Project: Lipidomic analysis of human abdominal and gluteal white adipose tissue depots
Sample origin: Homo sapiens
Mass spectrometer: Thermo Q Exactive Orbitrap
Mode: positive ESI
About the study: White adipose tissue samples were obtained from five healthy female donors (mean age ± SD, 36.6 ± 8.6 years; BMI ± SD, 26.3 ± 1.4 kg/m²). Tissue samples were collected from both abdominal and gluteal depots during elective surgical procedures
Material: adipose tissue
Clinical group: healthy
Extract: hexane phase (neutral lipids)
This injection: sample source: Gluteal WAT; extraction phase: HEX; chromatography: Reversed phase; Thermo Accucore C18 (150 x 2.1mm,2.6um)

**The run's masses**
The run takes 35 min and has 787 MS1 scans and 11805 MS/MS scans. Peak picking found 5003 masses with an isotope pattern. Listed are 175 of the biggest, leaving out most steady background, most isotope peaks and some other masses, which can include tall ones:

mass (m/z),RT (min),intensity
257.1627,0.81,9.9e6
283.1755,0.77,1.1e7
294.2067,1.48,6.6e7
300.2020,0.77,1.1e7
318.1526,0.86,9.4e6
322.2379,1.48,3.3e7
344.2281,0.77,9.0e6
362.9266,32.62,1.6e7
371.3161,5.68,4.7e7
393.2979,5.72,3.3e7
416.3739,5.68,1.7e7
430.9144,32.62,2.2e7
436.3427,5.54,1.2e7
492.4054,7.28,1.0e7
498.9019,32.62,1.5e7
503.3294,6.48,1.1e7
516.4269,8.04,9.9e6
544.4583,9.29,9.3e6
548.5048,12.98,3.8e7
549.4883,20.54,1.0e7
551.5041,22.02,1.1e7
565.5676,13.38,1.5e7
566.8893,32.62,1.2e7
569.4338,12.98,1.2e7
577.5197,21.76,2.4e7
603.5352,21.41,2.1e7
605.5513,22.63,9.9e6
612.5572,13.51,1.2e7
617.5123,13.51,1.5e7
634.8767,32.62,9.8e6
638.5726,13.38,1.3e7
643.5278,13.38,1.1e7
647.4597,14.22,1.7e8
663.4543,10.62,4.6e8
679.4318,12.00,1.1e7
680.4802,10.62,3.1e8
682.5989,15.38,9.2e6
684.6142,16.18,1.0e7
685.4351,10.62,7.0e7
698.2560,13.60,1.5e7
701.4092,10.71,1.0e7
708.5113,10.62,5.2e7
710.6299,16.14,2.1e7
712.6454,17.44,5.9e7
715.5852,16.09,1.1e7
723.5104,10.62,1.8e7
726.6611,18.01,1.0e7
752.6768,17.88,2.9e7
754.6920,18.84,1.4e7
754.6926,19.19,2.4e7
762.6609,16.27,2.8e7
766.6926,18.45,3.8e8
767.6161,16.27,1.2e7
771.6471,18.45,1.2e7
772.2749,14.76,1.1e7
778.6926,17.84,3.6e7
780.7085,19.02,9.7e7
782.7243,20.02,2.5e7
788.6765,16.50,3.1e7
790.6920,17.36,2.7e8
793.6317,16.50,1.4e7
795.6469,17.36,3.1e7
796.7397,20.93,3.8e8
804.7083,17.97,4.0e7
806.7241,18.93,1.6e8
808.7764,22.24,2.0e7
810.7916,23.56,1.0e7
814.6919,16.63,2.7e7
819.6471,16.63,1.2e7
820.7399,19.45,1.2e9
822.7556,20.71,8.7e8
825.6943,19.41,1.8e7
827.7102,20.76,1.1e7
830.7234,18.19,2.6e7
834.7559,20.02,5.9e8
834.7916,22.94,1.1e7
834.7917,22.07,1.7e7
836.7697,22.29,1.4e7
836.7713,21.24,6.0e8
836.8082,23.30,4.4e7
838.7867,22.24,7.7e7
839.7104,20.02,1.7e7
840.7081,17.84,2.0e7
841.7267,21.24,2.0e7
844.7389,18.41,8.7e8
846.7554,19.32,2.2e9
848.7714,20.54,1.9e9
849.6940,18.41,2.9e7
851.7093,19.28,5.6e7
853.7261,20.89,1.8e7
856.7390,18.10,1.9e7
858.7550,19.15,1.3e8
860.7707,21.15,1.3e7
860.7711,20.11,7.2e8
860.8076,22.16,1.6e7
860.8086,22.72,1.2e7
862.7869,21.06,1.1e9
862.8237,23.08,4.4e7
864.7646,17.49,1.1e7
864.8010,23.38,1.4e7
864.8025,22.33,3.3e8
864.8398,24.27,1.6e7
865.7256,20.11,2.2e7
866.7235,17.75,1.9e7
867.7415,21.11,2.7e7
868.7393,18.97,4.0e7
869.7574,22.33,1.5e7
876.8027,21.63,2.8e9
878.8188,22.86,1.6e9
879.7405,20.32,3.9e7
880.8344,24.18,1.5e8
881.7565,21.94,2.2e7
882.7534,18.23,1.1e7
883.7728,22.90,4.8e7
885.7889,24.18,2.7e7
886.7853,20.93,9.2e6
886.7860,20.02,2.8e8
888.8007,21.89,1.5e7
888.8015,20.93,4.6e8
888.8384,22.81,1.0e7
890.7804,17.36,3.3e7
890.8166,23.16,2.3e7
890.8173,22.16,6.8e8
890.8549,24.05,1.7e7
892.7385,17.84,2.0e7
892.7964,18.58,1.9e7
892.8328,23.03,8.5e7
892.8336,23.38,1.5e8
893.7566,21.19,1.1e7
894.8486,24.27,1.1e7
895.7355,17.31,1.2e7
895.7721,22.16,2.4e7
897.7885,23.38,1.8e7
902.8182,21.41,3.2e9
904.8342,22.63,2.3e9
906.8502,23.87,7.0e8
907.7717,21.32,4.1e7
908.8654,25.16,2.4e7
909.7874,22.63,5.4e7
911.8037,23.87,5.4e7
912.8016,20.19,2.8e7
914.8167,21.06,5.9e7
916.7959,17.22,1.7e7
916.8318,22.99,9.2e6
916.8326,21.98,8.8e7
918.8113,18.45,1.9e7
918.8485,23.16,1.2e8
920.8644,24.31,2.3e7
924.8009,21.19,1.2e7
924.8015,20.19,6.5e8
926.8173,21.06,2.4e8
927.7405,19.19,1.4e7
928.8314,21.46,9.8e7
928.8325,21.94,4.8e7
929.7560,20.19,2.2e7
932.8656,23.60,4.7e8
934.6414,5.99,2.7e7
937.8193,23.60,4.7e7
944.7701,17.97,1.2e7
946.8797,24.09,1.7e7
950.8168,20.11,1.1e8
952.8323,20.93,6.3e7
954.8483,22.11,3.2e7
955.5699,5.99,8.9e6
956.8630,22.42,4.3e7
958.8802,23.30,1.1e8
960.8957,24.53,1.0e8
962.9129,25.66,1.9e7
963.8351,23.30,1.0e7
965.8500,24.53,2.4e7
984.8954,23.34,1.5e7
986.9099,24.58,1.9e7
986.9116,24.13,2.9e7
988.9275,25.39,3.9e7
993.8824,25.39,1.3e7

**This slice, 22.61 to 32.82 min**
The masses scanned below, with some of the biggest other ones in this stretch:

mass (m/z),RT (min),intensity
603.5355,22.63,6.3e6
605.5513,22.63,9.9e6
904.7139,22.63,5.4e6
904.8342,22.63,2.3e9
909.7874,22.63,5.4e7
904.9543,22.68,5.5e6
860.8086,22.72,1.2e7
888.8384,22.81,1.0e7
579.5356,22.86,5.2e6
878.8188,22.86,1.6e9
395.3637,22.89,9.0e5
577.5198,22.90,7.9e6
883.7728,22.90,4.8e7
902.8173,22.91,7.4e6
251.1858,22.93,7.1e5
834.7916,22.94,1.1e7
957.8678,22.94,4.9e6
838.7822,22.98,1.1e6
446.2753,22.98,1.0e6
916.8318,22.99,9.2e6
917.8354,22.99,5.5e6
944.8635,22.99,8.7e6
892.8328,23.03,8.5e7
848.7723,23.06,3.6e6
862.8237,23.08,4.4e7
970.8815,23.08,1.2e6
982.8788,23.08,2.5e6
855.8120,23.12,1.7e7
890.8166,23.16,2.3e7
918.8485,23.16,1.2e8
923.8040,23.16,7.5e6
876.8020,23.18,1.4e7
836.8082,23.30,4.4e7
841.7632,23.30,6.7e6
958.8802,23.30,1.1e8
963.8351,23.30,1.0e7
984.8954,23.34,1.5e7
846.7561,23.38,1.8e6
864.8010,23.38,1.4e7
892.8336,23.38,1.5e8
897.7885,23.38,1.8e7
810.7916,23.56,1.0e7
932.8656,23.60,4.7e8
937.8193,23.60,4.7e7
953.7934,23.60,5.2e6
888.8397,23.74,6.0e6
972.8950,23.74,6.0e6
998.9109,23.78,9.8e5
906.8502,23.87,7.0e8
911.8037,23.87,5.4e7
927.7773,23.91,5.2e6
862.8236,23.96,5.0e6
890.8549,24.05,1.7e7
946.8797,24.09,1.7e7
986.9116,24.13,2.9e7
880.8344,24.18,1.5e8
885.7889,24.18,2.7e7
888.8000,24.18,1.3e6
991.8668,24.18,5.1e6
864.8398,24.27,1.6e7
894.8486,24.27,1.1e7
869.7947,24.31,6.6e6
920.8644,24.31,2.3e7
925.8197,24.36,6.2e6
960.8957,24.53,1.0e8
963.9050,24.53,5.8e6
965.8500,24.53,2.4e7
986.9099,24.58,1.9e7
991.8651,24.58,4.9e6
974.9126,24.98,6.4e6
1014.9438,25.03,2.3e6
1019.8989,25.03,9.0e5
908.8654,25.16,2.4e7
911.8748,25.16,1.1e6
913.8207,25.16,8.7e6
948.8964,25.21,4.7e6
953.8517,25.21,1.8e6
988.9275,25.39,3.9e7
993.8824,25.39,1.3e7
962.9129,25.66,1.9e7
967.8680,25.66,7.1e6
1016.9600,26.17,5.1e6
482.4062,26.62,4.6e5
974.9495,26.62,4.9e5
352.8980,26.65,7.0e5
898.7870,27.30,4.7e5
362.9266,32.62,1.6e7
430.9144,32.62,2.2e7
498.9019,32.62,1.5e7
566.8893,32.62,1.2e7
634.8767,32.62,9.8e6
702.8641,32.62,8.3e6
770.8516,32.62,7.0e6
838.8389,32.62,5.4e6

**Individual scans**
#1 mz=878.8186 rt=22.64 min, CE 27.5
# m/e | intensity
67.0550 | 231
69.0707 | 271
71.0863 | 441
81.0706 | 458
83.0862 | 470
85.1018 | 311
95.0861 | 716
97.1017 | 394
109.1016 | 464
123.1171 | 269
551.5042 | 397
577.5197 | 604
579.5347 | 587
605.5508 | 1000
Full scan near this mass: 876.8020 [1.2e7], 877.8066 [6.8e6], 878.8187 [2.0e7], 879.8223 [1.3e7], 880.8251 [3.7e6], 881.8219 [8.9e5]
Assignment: Level 3: TG 52:1 | C55H104O6 | [M+NH4]+.
Peak assignments:
- 67.0550: C5H7+
- 69.0707: C5H9+
- 71.0863: C5H11+
- 81.0706: C6H9+
- 83.0862: C6H11+
- 85.1018: C6H13+
- 95.0861: C7H11+
- 97.1017: C7H13+
- 109.1016: C8H13+
- 551.5042: C35H67O4+
- 577.5197: C37H69O4+
- 605.5508: C39H73O4+

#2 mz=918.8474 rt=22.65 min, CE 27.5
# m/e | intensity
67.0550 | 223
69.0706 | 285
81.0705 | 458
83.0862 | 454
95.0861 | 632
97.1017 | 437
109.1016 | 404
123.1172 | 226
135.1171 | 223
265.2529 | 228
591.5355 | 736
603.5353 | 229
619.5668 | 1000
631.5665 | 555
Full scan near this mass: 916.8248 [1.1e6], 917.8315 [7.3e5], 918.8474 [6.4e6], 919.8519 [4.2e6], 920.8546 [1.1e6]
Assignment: Lipid: TG 55:2 (C58H108O6, [M+NH4]+). Sum composition; the individual chains are not resolved.
Peak assignments:
- 67.0550: C5H7+
- 69.0706: C5H9+
- 81.0705: C6H9+
- 83.0862: C6H11+
- 95.0861: C7H11+
- 97.1017: C7H13+
- 109.1016: C8H13+
- 265.2529: C18H33O+
- 591.5355: C38H71O4+
- 603.5353: C39H71O4+
- 619.5668: C40H75O4+
- 631.5665: C41H75O4+

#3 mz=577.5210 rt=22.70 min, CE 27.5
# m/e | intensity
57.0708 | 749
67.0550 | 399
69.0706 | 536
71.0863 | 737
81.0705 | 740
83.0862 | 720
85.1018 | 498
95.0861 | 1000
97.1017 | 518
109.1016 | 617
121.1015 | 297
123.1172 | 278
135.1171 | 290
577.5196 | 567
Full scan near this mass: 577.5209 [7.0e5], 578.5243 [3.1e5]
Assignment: Appears at about the same time as scan 1, which has this ion among its fragments, so it may be a piece formed before the scan. Going by this scan only: Ion formula C37H69O4+; adduct and structure open. (p = 1.00). Likely class: Glycerolipids.
Peak assignments:
- 57.0708: C4H9+
- 67.0550: C5H7+
- 69.0706: C5H9+
- 71.0863: C5H11+
- 81.0705: C6H9+
- 83.0862: C6H11+
- 85.1018: C6H13+
- 95.0861: C7H11+
- 97.1017: C7H13+
- 109.1016: C8H13+
- 577.5196: C37H69O4+ precursor

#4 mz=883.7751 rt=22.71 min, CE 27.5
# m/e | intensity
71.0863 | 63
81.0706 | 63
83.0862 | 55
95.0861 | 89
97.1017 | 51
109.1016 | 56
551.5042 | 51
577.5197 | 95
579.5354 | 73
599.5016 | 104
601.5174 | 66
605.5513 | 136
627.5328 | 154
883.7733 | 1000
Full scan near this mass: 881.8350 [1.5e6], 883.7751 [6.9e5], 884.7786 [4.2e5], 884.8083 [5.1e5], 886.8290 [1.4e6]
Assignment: Comes out with scan 1, and together they fit one molecule, C55H104O6, as [M+NH4]+ there and [M+Na]+ here. The ion is then C55H104NaO6+.
Peak assignments:
- 71.0863: C5H11+
- 81.0706: C6H9+
- 83.0862: C6H11+
- 95.0861: C7H11+
- 97.1017: C7H13+
- 109.1016: C8H13+
- 599.5016: C37H68NaO4+
- 601.5174: C37H70NaO4+
- 627.5328: C39H72NaO4+
- 883.7733: C55H104NaO6+ precursor

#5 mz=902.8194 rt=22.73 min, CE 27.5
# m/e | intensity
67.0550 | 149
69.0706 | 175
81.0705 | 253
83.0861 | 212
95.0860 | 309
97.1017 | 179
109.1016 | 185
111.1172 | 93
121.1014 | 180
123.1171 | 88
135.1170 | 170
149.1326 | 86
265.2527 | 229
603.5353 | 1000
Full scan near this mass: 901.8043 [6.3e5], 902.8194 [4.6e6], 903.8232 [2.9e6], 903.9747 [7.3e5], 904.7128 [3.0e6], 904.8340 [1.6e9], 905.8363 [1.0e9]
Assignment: Level 3: TG 54:3 | C57H104O6 | [M+NH4]+. Only the total of carbons and double bonds is known.
Peak assignments:
- 67.0550: C5H7+
- 69.0706: C5H9+
- 81.0705: C6H9+
- 83.0861: C6H11+
- 95.0860: C7H11+
- 97.1017: C7H13+
- 109.1016: C8H13+
- 111.1172: C8H15+
- 265.2527: C18H33O+
- 603.5353: C39H71O4+

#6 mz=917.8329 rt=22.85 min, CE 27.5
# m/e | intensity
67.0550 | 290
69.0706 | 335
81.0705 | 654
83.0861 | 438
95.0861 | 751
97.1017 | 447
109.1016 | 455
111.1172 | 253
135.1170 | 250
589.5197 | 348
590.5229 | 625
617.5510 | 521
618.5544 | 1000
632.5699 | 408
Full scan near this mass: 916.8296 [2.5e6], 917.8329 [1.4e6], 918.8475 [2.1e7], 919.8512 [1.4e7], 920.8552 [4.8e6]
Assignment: Best ion formula, uncertain: C57H109N2O6+. This ion alone may not settle the call. (p = 0.83).
Peak assignments:
- 67.0550: C5H7+
- 69.0706: C5H9+
- 81.0705: C6H9+
- 83.0861: C6H11+
- 95.0861: C7H11+
- 97.1017: C7H13+
- 109.1016: C8H13+
- 111.1172: C8H15+

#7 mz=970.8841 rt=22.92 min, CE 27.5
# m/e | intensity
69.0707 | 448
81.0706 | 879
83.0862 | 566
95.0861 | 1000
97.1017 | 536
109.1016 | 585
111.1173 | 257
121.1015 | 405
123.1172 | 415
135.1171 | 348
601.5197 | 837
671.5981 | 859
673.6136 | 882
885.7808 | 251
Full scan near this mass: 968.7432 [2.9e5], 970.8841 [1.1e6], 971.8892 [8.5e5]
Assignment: Ion formula C62H116NO6+; adduct and structure open. (p = 0.92). Likely class: Glycerolipids.
Peak assignments:
- 69.0707: C5H9+
- 81.0706: C6H9+
- 83.0862: C6H11+
- 95.0861: C7H11+
- 97.1017: C7H13+
- 109.1016: C8H13+
- 111.1173: C8H15+
- 601.5197: C39H69O4+
- 671.5981: C44H79O4+
- 673.6136: C44H81O4+
- 885.7808: C56H103NO6+•

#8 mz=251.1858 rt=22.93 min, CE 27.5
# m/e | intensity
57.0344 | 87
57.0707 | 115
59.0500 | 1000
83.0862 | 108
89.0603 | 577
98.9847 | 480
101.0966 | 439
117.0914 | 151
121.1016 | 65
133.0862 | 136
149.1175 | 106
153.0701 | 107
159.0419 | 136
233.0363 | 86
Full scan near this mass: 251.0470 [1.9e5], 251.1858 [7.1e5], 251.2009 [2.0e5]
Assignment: Likely formula C12H26O5 ([M+H]+, ion C12H27O5+). (p = 0.98).
Peak assignments:
- 57.0344: C3H5O+
- 57.0707: C4H9+
- 59.0500: C3H7O+
- 83.0862: C6H11+
- 89.0603: C4H9O2+
- 101.0966: C6H13O+
- 117.0914: C6H13O2+
- 133.0862: C6H13O3+

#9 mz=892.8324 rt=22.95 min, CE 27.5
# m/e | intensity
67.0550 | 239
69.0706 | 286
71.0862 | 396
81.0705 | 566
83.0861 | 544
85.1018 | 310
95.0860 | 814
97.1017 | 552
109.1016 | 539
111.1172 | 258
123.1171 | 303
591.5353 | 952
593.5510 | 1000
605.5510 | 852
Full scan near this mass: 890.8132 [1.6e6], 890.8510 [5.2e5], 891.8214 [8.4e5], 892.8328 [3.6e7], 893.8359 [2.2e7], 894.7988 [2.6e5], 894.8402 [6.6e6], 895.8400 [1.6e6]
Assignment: triacylglycerol; TG 53:1; C56H106O6; [M+NH4]+.
Peak assignments:
- 67.0550: C5H7+
- 69.0706: C5H9+
- 71.0862: C5H11+
- 81.0705: C6H9+
- 83.0861: C6H11+
- 85.1018: C6H13+
- 95.0860: C7H11+
- 97.1017: C7H13+
- 109.1016: C8H13+
- 111.1172: C8H15+
- 591.5353: C38H71O4+
- 593.5510: C38H73O4+
- 605.5510: C39H73O4+

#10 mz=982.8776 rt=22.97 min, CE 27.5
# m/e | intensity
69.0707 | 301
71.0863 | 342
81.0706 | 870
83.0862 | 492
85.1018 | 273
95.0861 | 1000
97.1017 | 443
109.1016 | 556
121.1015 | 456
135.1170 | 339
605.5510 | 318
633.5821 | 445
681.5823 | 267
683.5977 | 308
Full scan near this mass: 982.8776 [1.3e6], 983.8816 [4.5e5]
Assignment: triacylglycerol; TG 60:5; C63H112O6; [M+NH4]+. Sum composition; the individual chains are not resolved.
Peak assignments:
- 69.0707: C5H9+
- 71.0863: C5H11+
- 81.0706: C6H9+
- 83.0862: C6H11+
- 85.1018: C6H13+
- 95.0861: C7H11+
- 97.1017: C7H13+
- 109.1016: C8H13+
- 605.5510: C39H73O4+
- 633.5821: C41H77O4+
- 681.5823: C45H77O4+
- 683.5977: C45H79O4+

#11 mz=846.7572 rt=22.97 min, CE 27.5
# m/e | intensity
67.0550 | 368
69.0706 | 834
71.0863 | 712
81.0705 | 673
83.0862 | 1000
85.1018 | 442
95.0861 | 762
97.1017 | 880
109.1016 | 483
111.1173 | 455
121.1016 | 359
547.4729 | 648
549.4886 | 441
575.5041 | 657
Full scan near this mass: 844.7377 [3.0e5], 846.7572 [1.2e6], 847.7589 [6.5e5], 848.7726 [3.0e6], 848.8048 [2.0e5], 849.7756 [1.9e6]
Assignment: [M+NH4]+ of TG 50:3, C53H96O6 (rule-based lipid annotation). Sum composition; the individual chains are not resolved.
Peak assignments:
- 67.0550: C5H7+
- 69.0706: C5H9+
- 71.0863: C5H11+
- 81.0705: C6H9+
- 83.0862: C6H11+
- 85.1018: C6H13+
- 95.0861: C7H11+
- 97.1017: C7H13+
- 109.1016: C8H13+
- 111.1173: C8H15+
- 547.4729: C35H63O4+
- 549.4886: C35H65O4+
- 575.5041: C37H67O4+

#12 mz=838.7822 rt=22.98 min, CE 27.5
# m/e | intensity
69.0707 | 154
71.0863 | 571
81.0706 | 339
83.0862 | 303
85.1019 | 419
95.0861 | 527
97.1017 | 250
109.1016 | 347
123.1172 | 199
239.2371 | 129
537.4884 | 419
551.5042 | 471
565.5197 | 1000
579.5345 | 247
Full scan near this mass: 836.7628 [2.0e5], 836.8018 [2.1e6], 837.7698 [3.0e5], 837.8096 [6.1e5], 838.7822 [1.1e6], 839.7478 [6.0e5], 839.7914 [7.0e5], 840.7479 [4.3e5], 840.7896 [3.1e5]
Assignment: Likely formula C52H100O6 ([M+NH4]+, ion C52H104NO6+). (p = 0.95). Likely class: Glycerolipids.
Peak assignments:
- 69.0707: C5H9+
- 71.0863: C5H11+
- 81.0706: C6H9+
- 83.0862: C6H11+
- 85.1019: C6H13+
- 95.0861: C7H11+
- 97.1017: C7H13+
- 109.1016: C8H13+
- 239.2371: C16H31O+
- 537.4884: C34H65O4+
- 551.5042: C35H67O4+
- 565.5197: C36H69O4+

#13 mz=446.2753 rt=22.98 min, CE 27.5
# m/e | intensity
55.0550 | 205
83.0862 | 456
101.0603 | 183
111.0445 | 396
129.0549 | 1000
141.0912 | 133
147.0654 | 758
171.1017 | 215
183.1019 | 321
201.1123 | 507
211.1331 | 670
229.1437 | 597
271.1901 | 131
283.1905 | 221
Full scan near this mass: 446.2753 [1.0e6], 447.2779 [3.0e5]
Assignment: Likely formula C22H36O8 ([M+NH4]+, ion C22H40NO8+). (p = 0.92).
Structure candidates for C22H36O8 [M+NH4]+, most likely first:
- O=C1CCCCC(=O)OCCCCOC(=O)CCCCC(=O)OCCCCCCO1 (in silico): 0.09
- CC1(C)COC(=O)CCCCC(=O)OCC(C)(C)COC(=O)CCCCC(=O)OC1: 0.04
- O=C1CCCCCCC(=O)OCCCCOC(=O)CCCCC(=O)OCCCCO1 (in silico): 0.03
- not listed: 0.84
Peak assignments:
- 55.0550: C4H7+
- 83.0862: C6H11+
- 101.0603: C5H9O2+
- 111.0445: C6H7O2+
- 129.0549: C6H9O3+
- 141.0912: C8H13O2+
- 147.0654: C6H11O4+
- 171.1017: C9H15O3+
- 183.1019: C10H15O3+
- 201.1123: C10H17O4+
- 211.1331: C12H19O3+
- 229.1437: C12H21O4+
- 283.1905: C16H27O4+

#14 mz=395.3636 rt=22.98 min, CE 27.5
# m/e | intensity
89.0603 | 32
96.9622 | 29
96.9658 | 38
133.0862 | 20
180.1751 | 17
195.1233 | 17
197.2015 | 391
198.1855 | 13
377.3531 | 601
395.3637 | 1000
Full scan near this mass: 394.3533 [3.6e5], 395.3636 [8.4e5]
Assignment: Best ion formula, uncertain: C24H47N2O2+. (p = 0.78).
Peak assignments:
- 197.2015: C12H25N2+
- 377.3531: C24H45N2O+
- 395.3637: C24H47N2O2+ precursor

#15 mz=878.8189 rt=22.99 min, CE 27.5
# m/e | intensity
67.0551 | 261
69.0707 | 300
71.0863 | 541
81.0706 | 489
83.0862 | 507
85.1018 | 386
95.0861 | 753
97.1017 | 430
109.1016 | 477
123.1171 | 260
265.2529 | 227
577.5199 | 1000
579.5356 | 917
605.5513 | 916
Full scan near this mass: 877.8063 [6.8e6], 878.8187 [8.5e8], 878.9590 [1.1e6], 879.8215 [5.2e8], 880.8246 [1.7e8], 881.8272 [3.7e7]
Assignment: [M+NH4]+ of TG 52:1, C55H104O6 (rule-based lipid annotation). Only the total of carbons and double bonds is known.
Peak assignments:
- 67.0551: C5H7+
- 69.0707: C5H9+
- 71.0863: C5H11+
- 81.0706: C6H9+
- 83.0862: C6H11+
- 85.1018: C6H13+
- 95.0861: C7H11+
- 97.1017: C7H13+
- 109.1016: C8H13+
- 265.2529: C18H33O+
- 577.5199: C37H69O4+
- 579.5356: C37H71O4+
- 605.5513: C39H73O4+

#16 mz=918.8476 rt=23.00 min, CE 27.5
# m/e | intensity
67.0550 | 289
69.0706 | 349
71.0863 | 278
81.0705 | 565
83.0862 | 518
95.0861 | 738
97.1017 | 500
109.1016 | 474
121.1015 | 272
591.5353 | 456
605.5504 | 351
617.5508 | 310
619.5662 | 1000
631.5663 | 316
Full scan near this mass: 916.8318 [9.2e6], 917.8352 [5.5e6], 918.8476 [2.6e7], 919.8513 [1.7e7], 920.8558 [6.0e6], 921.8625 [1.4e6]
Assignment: Lipid: TG 55:2 (C58H108O6, [M+NH4]+). Only the total of carbons and double bonds is known.
Peak assignments:
- 67.0550: C5H7+
- 69.0706: C5H9+
- 71.0863: C5H11+
- 81.0705: C6H9+
- 83.0862: C6H11+
- 95.0861: C7H11+
- 97.1017: C7H13+
- 109.1016: C8H13+
- 591.5353: C38H71O4+
- 617.5508: C40H73O4+
- 619.5662: C40H75O4+
- 631.5663: C41H75O4+

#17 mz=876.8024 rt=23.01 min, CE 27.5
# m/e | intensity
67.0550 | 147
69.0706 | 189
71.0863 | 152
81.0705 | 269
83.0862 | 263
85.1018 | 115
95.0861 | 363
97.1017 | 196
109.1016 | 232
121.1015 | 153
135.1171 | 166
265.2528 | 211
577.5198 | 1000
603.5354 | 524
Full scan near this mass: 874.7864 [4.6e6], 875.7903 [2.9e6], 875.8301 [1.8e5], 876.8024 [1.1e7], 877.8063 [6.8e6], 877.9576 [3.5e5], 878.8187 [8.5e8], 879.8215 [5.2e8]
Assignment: triacylglycerol; TG 52:2; C55H102O6; [M+NH4]+.
Peak assignments:
- 67.0550: C5H7+
- 69.0706: C5H9+
- 71.0863: C5H11+
- 81.0705: C6H9+
- 83.0862: C6H11+
- 85.1018: C6H13+
- 95.0861: C7H11+
- 97.1017: C7H13+
- 109.1016: C8H13+
- 265.2528: C18H33O+
- 577.5198: C37H69O4+
- 603.5354: C39H71O4+

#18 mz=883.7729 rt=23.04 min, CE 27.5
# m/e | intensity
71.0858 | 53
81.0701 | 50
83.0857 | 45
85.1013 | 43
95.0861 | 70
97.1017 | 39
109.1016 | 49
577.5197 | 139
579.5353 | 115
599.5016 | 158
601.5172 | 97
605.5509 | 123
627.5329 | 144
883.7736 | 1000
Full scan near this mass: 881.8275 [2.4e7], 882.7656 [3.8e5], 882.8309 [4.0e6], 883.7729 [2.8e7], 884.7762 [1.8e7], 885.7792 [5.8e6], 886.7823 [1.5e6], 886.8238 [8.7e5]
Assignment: This mass peaks at the same time as that of scan 1, and together they fit one molecule, C55H104O6, as [M+NH4]+ there and [M+Na]+ here. The ion is then C55H104NaO6+.
Peak assignments:
- 71.0858: C5H11+
- 81.0701: C6H9+
- 83.0857: C6H11+
- 85.1013: C6H13+
- 95.0861: C7H11+
- 97.1017: C7H13+
- 109.1016: C8H13+
- 599.5016: C37H68NaO4+
- 601.5172: C37H70NaO4+
- 627.5329: C39H72NaO4+
- 883.7736: C55H104NaO6+ precursor

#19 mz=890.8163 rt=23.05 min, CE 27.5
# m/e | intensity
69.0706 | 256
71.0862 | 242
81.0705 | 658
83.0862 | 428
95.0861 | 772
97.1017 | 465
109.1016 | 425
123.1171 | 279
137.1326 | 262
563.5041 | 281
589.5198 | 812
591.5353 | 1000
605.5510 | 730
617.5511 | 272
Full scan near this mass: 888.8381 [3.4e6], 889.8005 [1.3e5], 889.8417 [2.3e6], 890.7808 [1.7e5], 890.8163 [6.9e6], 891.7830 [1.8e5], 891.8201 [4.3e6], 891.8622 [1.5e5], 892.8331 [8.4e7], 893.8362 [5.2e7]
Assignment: Lipid: TG 53:2 (C56H104O6, [M+NH4]+). Sum composition; the individual chains are not resolved.
Peak assignments:
- 69.0706: C5H9+
- 71.0862: C5H11+
- 81.0705: C6H9+
- 83.0862: C6H11+
- 95.0861: C7H11+
- 97.1017: C7H13+
- 109.1016: C8H13+
- 137.1326: C10H17+
- 563.5041: C36H67O4+
- 589.5198: C38H69O4+
- 591.5353: C38H71O4+
- 605.5510: C39H73O4+
- 617.5511: C40H73O4+

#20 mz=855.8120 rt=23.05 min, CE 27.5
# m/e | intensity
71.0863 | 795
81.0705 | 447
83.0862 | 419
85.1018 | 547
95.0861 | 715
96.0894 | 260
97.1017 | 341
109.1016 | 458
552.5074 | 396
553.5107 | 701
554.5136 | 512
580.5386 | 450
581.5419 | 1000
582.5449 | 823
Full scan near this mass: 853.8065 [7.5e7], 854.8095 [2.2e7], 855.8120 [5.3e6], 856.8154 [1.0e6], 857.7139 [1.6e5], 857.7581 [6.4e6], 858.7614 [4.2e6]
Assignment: Ion formula C52H107N2O6+; adduct and structure open. This ion alone may not settle the call. (p = 0.97).
Peak assignments:
- 71.0863: C5H11+
- 81.0705: C6H9+
- 83.0862: C6H11+
- 85.1018: C6H13+
- 95.0861: C7H11+
- 97.1017: C7H13+
- 109.1016: C8H13+

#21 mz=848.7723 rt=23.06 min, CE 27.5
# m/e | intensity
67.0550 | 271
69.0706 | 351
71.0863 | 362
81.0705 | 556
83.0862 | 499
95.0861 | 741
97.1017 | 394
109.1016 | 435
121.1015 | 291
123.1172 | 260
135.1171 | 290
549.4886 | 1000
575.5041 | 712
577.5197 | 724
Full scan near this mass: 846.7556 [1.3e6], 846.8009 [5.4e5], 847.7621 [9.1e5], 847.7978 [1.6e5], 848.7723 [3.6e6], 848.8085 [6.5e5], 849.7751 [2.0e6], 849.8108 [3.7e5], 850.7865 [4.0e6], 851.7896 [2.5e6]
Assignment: [M+NH4]+ of TG 50:2, C53H98O6 (rule-based lipid annotation).
Peak assignments:
- 67.0550: C5H7+
- 69.0706: C5H9+
- 71.0863: C5H11+
- 81.0705: C6H9+
- 83.0862: C6H11+
- 95.0861: C7H11+
- 97.1017: C7H13+
- 109.1016: C8H13+
- 549.4886: C35H65O4+
- 575.5041: C37H67O4+
- 577.5197: C37H69O4+

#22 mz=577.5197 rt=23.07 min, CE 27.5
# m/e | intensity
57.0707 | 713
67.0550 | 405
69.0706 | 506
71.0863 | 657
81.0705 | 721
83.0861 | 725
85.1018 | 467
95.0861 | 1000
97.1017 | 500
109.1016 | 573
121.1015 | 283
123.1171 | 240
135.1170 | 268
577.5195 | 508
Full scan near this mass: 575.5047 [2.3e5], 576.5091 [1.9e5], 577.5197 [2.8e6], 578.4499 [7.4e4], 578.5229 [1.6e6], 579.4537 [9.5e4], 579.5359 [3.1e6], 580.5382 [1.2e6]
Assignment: This mass peaks at the same time as that of scan 1, which has this ion among its fragments, so it may be a piece broken off in the ion source. From this scan alone: Ion formula C37H69O4+; adduct and structure open. (p = 1.00). Likely class: Glycerolipids.
Peak assignments:
- 57.0707: C4H9+
- 67.0550: C5H7+
- 69.0706: C5H9+
- 71.0863: C5H11+
- 81.0705: C6H9+
- 83.0861: C6H11+
- 85.1018: C6H13+
- 95.0861: C7H11+
- 97.1017: C7H13+
- 109.1016: C8H13+
- 577.5195: C37H69O4+ precursor

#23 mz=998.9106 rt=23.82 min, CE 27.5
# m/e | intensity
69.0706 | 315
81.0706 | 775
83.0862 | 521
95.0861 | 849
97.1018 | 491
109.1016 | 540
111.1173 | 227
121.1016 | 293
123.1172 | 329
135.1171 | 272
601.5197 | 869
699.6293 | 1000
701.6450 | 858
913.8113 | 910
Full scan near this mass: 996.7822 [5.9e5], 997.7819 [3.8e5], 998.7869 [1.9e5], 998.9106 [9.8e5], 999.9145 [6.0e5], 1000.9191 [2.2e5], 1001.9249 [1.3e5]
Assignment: Ion formula C64H120NO6+; adduct and structure open. (p = 0.99). Likely class: Glycerolipids.
Peak assignments:
- 69.0706: C5H9+
- 81.0706: C6H9+
- 83.0862: C6H11+
- 95.0861: C7H11+
- 97.1018: C7H13+
- 109.1016: C8H13+
- 111.1173: C8H15+
- 601.5197: C39H69O4+
- 699.6293: C46H83O4+
- 701.6450: C46H85O4+
- 913.8113: C58H107NO6+•

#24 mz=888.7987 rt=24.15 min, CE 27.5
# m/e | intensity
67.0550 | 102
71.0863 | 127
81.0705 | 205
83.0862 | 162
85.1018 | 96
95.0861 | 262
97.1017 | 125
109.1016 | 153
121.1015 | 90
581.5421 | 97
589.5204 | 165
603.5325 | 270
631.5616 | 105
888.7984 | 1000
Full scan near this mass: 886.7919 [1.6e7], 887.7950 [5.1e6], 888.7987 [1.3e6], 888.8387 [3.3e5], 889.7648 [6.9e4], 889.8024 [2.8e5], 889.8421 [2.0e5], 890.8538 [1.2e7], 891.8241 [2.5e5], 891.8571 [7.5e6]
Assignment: Precursor ion composition C56H106NO6+; no structure assigned.
Peak assignments:
- 67.0550: C5H7+
- 71.0863: C5H11+
- 81.0705: C6H9+
- 83.0862: C6H11+
- 85.1018: C6H13+
- 95.0861: C7H11+
- 97.1017: C7H13+
- 109.1016: C8H13+
- 589.5204: C38H69O4+
- 888.7984: C56H106NO6+ precursor

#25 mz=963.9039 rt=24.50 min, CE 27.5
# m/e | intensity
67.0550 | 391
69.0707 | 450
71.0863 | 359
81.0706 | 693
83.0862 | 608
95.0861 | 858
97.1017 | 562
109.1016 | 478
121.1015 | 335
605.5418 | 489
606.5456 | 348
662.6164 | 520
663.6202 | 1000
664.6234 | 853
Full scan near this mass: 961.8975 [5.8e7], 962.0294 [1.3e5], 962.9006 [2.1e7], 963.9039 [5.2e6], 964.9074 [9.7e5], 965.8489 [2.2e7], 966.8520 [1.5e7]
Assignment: Best ion formula, uncertain: C60H119N2O6+. This ion alone may not settle the call. (p = 0.88).
Peak assignments:
- 67.0550: C5H7+
- 69.0707: C5H9+
- 71.0863: C5H11+
- 81.0706: C6H9+
- 83.0862: C6H11+
- 95.0861: C7H11+
- 97.1017: C7H13+
- 109.1016: C8H13+
- 605.5418: C38H71NO4+•

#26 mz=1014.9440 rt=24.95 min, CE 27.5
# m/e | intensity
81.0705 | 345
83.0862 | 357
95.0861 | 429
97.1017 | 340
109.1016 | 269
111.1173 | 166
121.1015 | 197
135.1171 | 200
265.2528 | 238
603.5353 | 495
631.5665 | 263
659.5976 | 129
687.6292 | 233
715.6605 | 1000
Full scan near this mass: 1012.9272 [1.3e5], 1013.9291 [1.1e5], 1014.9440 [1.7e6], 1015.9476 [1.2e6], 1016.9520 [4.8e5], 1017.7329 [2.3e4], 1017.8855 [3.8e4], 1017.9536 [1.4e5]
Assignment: Level 3: TG 62:3 | C65H120O6 | [M+NH4]+.
Peak assignments:
- 81.0705: C6H9+
- 83.0862: C6H11+
- 95.0861: C7H11+
- 97.1017: C7H13+
- 109.1016: C8H13+
- 111.1173: C8H15+
- 265.2528: C18H33O+
- 603.5353: C39H71O4+
- 631.5665: C41H75O4+
- 659.5976: C43H79O4+
- 687.6292: C45H83O4+
- 715.6605: C47H87O4+

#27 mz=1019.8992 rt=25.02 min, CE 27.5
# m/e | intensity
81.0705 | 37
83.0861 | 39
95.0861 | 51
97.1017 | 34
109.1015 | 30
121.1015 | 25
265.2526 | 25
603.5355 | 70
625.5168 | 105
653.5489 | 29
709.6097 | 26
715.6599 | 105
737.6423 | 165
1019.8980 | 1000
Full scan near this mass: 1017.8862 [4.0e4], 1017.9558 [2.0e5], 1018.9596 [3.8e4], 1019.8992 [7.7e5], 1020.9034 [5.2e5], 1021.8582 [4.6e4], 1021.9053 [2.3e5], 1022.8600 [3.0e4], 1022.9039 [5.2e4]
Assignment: Elutes with scan 26, and the two masses fit one molecule, C65H120O6, as [M+NH4]+ there and [M+Na]+ here. That would make the ion C65H120NaO6+.
Peak assignments:
- 81.0705: C6H9+
- 83.0861: C6H11+
- 95.0861: C7H11+
- 97.1017: C7H13+
- 109.1015: C8H13+
- 653.5489: C41H74NaO4+
- 715.6599: C45H88NaO4+
- 737.6423: C47H86NaO4+
- 1019.8980: C65H120NaO6+ precursor

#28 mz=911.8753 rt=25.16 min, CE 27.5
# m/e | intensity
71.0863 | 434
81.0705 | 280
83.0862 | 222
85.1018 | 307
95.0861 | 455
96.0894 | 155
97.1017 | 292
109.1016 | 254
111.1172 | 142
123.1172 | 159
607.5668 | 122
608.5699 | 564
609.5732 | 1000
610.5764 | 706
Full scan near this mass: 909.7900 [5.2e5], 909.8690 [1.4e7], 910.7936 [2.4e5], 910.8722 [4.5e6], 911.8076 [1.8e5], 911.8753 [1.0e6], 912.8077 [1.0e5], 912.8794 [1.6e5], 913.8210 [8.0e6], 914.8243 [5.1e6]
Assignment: Ion formula C56H115N2O6+; adduct and structure open. This ion alone may not settle the call. (p = 0.93).
Peak assignments:
- 71.0863: C5H11+
- 81.0705: C6H9+
- 83.0862: C6H11+
- 85.1018: C6H13+
- 95.0861: C7H11+
- 97.1017: C7H13+
- 109.1016: C8H13+
- 111.1172: C8H15+

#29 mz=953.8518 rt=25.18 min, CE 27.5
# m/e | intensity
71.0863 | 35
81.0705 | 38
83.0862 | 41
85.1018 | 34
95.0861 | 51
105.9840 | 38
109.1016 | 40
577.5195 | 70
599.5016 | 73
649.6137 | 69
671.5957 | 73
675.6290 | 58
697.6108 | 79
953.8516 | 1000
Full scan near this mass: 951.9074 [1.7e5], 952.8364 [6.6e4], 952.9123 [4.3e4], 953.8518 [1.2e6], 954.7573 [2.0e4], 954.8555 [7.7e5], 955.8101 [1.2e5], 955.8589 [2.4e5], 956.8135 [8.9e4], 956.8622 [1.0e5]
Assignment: Best ion formula, uncertain: C60H114NaO6+.
Peak assignments:
- 71.0863: C5H11+
- 81.0705: C6H9+
- 83.0862: C6H11+
- 85.1018: C6H13+
- 95.0861: C7H11+
- 109.1016: C8H13+
- 599.5016: C37H68NaO4+
- 671.5957: C42H80NaO4+
- 697.6108: C44H82NaO4+
- 953.8516: C60H114NaO6+ precursor

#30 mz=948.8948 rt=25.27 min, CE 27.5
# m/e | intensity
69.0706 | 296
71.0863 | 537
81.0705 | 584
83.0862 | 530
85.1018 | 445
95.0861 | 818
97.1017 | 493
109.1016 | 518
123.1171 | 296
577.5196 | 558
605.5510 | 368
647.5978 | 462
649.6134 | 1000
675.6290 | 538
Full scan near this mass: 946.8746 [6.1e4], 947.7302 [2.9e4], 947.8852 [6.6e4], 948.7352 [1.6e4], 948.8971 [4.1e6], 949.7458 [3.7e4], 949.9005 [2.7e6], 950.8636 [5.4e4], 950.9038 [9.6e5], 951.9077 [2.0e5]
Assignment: Lipid: TG 57:1 (C60H114O6, [M+NH4]+). Only the total of carbons and double bonds is known.
Peak assignments:
- 69.0706: C5H9+
- 71.0863: C5H11+
- 81.0705: C6H9+
- 83.0862: C6H11+
- 85.1018: C6H13+
- 95.0861: C7H11+
- 97.1017: C7H13+
- 109.1016: C8H13+
- 577.5196: C37H69O4+
- 605.5510: C39H73O4+
- 647.5978: C42H79O4+
- 649.6134: C42H81O4+
- 675.6290: C44H83O4+

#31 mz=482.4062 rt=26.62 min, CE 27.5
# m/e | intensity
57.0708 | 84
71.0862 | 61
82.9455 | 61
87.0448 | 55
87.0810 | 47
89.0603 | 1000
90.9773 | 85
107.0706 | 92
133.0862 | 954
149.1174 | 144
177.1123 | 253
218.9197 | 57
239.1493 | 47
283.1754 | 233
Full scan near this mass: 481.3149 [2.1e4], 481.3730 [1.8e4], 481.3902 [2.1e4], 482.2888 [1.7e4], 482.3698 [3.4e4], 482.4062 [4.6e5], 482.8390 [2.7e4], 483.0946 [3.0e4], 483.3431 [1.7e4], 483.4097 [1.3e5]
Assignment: Likely formula C25H52O7 ([M+NH4]+, ion C25H56NO7+). (p = 0.88). Likely class: Organooxygen compounds.
Structure candidates for C25H52O7 [M+NH4]+, most likely first:
- CCCCCCCCCCCCCOCCOCCOCCOCCOCCOCCO: 0.24
- CCCCCCCCCCCC(C)OCCOCCOCCOCCOCCOCCO (in silico): 0.08
- not listed: 0.68
Peak assignments:
- 57.0708: C4H9+
- 71.0862: C5H11+
- 87.0448: C4H7O2+
- 87.0810: C5H11O+
- 107.0706: C4H11O3+
- 239.1493: C10H23O6+
- 283.1754: C12H27O7+

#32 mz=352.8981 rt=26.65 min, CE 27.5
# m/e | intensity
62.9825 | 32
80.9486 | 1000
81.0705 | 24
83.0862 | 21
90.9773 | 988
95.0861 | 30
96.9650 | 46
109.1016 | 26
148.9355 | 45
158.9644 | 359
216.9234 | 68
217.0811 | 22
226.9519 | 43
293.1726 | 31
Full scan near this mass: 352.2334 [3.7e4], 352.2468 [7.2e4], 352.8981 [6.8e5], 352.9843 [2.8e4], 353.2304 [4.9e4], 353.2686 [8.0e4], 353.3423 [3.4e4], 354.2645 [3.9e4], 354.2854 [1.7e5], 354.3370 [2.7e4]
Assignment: Likely inorganic or metal-containing ion. (p = 0.80)

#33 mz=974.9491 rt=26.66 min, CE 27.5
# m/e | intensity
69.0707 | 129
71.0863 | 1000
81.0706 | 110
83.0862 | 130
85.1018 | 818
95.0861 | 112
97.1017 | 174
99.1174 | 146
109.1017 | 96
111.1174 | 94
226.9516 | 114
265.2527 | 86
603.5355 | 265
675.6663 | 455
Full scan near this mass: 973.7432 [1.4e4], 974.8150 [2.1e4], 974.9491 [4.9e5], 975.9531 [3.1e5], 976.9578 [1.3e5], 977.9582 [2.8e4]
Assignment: Best ion formula, uncertain: C63H124NO5+.
Peak assignments:
- 69.0707: C5H9+
- 71.0863: C5H11+
- 81.0706: C6H9+
- 83.0862: C6H11+
- 85.1018: C6H13+
- 95.0861: C7H11+
- 97.1017: C7H13+
- 99.1174: C7H15+
- 109.1017: C8H13+
- 111.1174: C8H15+
- 675.6663: C45H87O3+

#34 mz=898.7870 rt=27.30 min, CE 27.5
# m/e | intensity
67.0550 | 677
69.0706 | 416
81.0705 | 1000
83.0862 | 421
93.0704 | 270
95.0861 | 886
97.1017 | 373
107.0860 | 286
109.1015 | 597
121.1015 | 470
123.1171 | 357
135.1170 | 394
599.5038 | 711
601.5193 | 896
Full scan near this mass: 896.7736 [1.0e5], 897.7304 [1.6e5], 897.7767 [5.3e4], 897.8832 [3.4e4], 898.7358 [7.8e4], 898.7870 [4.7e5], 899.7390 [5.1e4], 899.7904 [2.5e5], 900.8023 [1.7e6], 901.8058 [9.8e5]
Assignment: Ion formula C57H104NO6+; adduct and structure open. (p = 1.00). Likely class: Glycerolipids.
Peak assignments:
- 67.0550: C5H7+
- 69.0706: C5H9+
- 81.0705: C6H9+
- 83.0862: C6H11+
- 93.0704: C7H9+
- 95.0861: C7H11+
- 97.1017: C7H13+
- 107.0860: C8H11+
- 109.1015: C8H13+
- 599.5038: C39H67O4+
- 601.5193: C39H69O4+

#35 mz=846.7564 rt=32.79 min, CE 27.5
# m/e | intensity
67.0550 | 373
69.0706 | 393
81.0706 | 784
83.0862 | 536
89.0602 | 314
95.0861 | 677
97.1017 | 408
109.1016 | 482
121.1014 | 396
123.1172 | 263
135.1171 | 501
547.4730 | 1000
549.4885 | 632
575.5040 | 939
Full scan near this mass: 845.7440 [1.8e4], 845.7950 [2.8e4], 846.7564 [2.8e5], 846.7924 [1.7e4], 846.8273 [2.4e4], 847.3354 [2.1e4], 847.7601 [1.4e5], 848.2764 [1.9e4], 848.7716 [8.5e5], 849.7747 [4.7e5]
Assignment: Lipid: TG 50:3 (C53H96O6, [M+NH4]+). Sum composition; the individual chains are not resolved.
Peak assignments:
- 67.0550: C5H7+
- 69.0706: C5H9+
- 81.0706: C6H9+
- 83.0862: C6H11+
- 95.0861: C7H11+
- 97.1017: C7H13+
- 109.1016: C8H13+
- 547.4730: C35H63O4+
- 549.4885: C35H65O4+
- 575.5040: C37H67O4+

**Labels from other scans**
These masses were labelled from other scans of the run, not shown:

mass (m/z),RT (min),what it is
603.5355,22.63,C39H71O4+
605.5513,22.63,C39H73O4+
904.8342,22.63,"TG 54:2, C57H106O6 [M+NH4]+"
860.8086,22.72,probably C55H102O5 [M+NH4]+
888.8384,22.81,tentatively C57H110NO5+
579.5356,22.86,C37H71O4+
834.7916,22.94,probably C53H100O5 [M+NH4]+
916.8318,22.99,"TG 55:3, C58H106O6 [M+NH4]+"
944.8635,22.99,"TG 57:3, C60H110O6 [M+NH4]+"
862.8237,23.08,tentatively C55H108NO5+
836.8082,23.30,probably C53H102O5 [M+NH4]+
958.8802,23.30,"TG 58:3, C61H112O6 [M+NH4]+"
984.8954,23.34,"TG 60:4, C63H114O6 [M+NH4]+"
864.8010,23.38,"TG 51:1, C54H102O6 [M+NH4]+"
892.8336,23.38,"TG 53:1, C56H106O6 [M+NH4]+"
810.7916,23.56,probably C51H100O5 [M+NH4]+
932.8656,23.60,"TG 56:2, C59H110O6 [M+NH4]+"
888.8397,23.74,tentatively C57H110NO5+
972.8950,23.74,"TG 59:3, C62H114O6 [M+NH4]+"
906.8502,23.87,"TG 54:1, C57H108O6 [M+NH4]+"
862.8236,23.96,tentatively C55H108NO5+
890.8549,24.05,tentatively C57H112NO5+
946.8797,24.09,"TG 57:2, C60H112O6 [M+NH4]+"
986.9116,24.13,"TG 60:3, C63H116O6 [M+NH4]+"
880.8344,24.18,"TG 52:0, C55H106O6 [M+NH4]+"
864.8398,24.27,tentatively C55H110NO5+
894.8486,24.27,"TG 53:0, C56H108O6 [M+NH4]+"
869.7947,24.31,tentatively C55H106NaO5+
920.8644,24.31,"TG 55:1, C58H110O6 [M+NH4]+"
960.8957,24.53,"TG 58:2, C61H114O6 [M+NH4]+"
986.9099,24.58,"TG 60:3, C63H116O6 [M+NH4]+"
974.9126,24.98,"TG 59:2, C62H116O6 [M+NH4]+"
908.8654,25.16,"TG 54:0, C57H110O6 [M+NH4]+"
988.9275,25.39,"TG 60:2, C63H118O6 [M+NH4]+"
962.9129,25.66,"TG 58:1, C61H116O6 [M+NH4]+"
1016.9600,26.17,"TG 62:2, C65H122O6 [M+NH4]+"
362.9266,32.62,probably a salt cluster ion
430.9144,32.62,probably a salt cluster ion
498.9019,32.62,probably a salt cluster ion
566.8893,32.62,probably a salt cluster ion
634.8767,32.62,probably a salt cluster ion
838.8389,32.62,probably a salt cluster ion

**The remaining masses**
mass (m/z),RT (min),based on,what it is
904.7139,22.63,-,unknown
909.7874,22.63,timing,probably [M+Na]+ of the molecule that gives 904.8342 (TG 54:2)
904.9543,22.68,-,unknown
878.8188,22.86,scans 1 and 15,"TG 52:1, C55H104O6 [M+NH4]+"
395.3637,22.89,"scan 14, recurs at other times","tentatively C24H47N2O2+ (perhaps background, or a peak's tail)"
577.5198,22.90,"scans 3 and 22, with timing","C37H69O4+, probably an in-source fragment of the molecule that gives 878.8188 (TG 52:1)"
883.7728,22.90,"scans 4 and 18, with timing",probably [M+Na]+ of the molecule that gives 878.8188 (TG 52:1)
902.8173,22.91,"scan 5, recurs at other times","TG 54:3, C57H104O6 [M+NH4]+ (perhaps background, or a peak's tail)"
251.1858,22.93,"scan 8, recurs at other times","probably C12H26O5 [M+H]+ (perhaps background, or a peak's tail)"
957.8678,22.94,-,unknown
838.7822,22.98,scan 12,probably C52H100O6 [M+NH4]+
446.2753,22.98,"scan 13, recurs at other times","probably C22H36O8 [M+NH4]+ (perhaps background, or a peak's tail)"
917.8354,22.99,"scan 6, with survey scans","probably an isotope peak of 916.8318, and not the ion that its scan alone suggests"
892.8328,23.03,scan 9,"TG 53:1, C56H106O6 [M+NH4]+"
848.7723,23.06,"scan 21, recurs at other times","TG 50:2, C53H98O6 [M+NH4]+ (perhaps background, or a peak's tail)"
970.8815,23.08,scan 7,C62H116NO6+
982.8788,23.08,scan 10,"TG 60:5, C63H112O6 [M+NH4]+"
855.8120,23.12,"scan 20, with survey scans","probably an isotope peak of 852.8032, and not the ion that its scan alone suggests"
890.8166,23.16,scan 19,"TG 53:2, C56H104O6 [M+NH4]+"
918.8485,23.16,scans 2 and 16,"TG 55:2, C58H108O6 [M+NH4]+"
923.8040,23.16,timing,probably [M+Na]+ of the molecule that gives 918.8485 (TG 55:2)
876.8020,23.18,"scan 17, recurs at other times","TG 52:2, C55H102O6 [M+NH4]+ (perhaps background, or a peak's tail)"
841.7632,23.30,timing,probably [M+Na]+ of the molecule that gives 836.8082 (C53H102O5)
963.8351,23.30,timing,probably [M+Na]+ of the molecule that gives 958.8802 (TG 58:3)
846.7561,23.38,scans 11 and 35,"TG 50:3, C53H96O6 [M+NH4]+"
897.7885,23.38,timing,probably [M+Na]+ of the molecule that gives 892.8336 (TG 53:1)
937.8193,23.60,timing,probably [M+Na]+ of the molecule that gives 932.8656 (TG 56:2)
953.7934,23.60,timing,probably [M+K]+ of the molecule that gives 932.8656 (TG 56:2)
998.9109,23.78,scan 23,C64H120NO6+
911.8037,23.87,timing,probably [M+Na]+ of the molecule that gives 906.8502 (TG 54:1)
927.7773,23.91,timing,probably [M+K]+ of the molecule that gives 906.8502 (TG 54:1)
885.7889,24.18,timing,probably [M+Na]+ of the molecule that gives 880.8344 (TG 52:0)
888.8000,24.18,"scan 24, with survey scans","probably an isotope peak of 885.7889, and not the ion that its scan alone suggests"
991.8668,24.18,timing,probably [M+Na]+ of the molecule that gives 986.9116 (TG 60:3)
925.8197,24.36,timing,probably [M+Na]+ of the molecule that gives 920.8644 (TG 55:1)
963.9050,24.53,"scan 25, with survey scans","probably an isotope peak of 960.8957, and not the ion that its scan alone suggests"
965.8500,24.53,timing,probably [M+Na]+ of the molecule that gives 960.8957 (TG 58:2)
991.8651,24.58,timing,probably [M+Na]+ of the molecule that gives 986.9099 (TG 60:3)
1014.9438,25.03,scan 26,"TG 62:3, C65H120O6 [M+NH4]+"
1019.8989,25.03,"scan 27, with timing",probably [M+Na]+ of the molecule that gives 1014.9438 (TG 62:3)
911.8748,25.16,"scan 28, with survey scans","probably an isotope peak of 908.8654, and not the ion that its scan alone suggests"
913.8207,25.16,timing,probably [M+Na]+ of the molecule that gives 908.8654 (TG 54:0)
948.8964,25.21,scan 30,"TG 57:1, C60H114O6 [M+NH4]+"
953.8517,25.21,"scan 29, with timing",probably [M+Na]+ of the molecule that gives 948.8964 (TG 57:1)
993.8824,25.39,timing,probably [M+Na]+ of the molecule that gives 988.9275 (TG 60:2)
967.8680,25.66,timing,probably [M+Na]+ of the molecule that gives 962.9129 (TG 58:1)
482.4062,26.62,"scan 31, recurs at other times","probably C25H52O7 [M+NH4]+ (perhaps background, or a peak's tail)"
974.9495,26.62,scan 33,tentatively C63H124NO5+
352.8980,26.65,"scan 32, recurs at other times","probably an inorganic or metal-containing ion (perhaps background, or a peak's tail)"
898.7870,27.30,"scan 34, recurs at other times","C57H104NO6+ (perhaps background, or a peak's tail)"
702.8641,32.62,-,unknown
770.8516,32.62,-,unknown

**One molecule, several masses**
- At 22.63 min, 2 masses probably come from one molecule, TG 54:2 (C57H106O6): 904.8342 [M+NH4]+ and 909.7874 [M+Na]+.
- At 22.86 min, 3 masses probably come from one molecule, TG 52:1 (C55H104O6): 878.8188 [M+NH4]+, 883.7728 [M+Na]+ and 577.5198 fragment.
- At 23.16 min, 2 masses probably come from one molecule, TG 55:2 (C58H108O6): 918.8485 [M+NH4]+ and 923.8040 [M+Na]+.
- At 23.30 min, 2 masses probably come from one molecule, TG 58:3 (C61H112O6): 958.8802 [M+NH4]+ and 963.8351 [M+Na]+.
- At 23.30 min, 2 masses probably come from one molecule, C53H102O5: 836.8082 [M+NH4]+ and 841.7632 [M+Na]+.
- At 23.38 min, 2 masses probably come from one molecule, TG 53:1 (C56H106O6): 892.8336 [M+NH4]+ and 897.7885 [M+Na]+.
- At 23.60 min, 3 masses probably come from one molecule, TG 56:2 (C59H110O6): 932.8656 [M+NH4]+, 937.8193 [M+Na]+ and 953.7934 [M+K]+.
- At 23.87 min, 3 masses probably come from one molecule, TG 54:1 (C57H108O6): 906.8502 [M+NH4]+, 911.8037 [M+Na]+ and 927.7773 [M+K]+.
- At 24.13 min, 2 masses probably come from one molecule, TG 60:3 (C63H116O6): 986.9116 [M+NH4]+ and 991.8668 [M+Na]+.
- At 24.18 min, 2 masses probably come from one molecule, TG 52:0 (C55H106O6): 880.8344 [M+NH4]+ and 885.7889 [M+Na]+.
- At 24.31 min, 2 masses probably come from one molecule, TG 55:1 (C58H110O6): 920.8644 [M+NH4]+ and 925.8197 [M+Na]+.
- At 24.53 min, 2 masses probably come from one molecule, TG 58:2 (C61H114O6): 960.8957 [M+NH4]+ and 965.8500 [M+Na]+.
- At 24.58 min, 2 masses probably come from one molecule, TG 60:3 (C63H116O6): 986.9099 [M+NH4]+ and 991.8651 [M+Na]+.
- At 25.03 min, 2 masses probably come from one molecule, TG 62:3 (C65H120O6): 1014.9438 [M+NH4]+ and 1019.8989 [M+Na]+.
- At 25.16 min, 2 masses probably come from one molecule, TG 54:0 (C57H110O6): 908.8654 [M+NH4]+ and 913.8207 [M+Na]+.
- At 25.21 min, 2 masses probably come from one molecule, TG 57:1 (C60H114O6): 948.8964 [M+NH4]+ and 953.8517 [M+Na]+.
- At 25.39 min, 2 masses probably come from one molecule, TG 60:2 (C63H118O6): 988.9275 [M+NH4]+ and 993.8824 [M+Na]+.
- At 25.66 min, 2 masses probably come from one molecule, TG 58:1 (C61H116O6): 962.9129 [M+NH4]+ and 967.8680 [M+Na]+.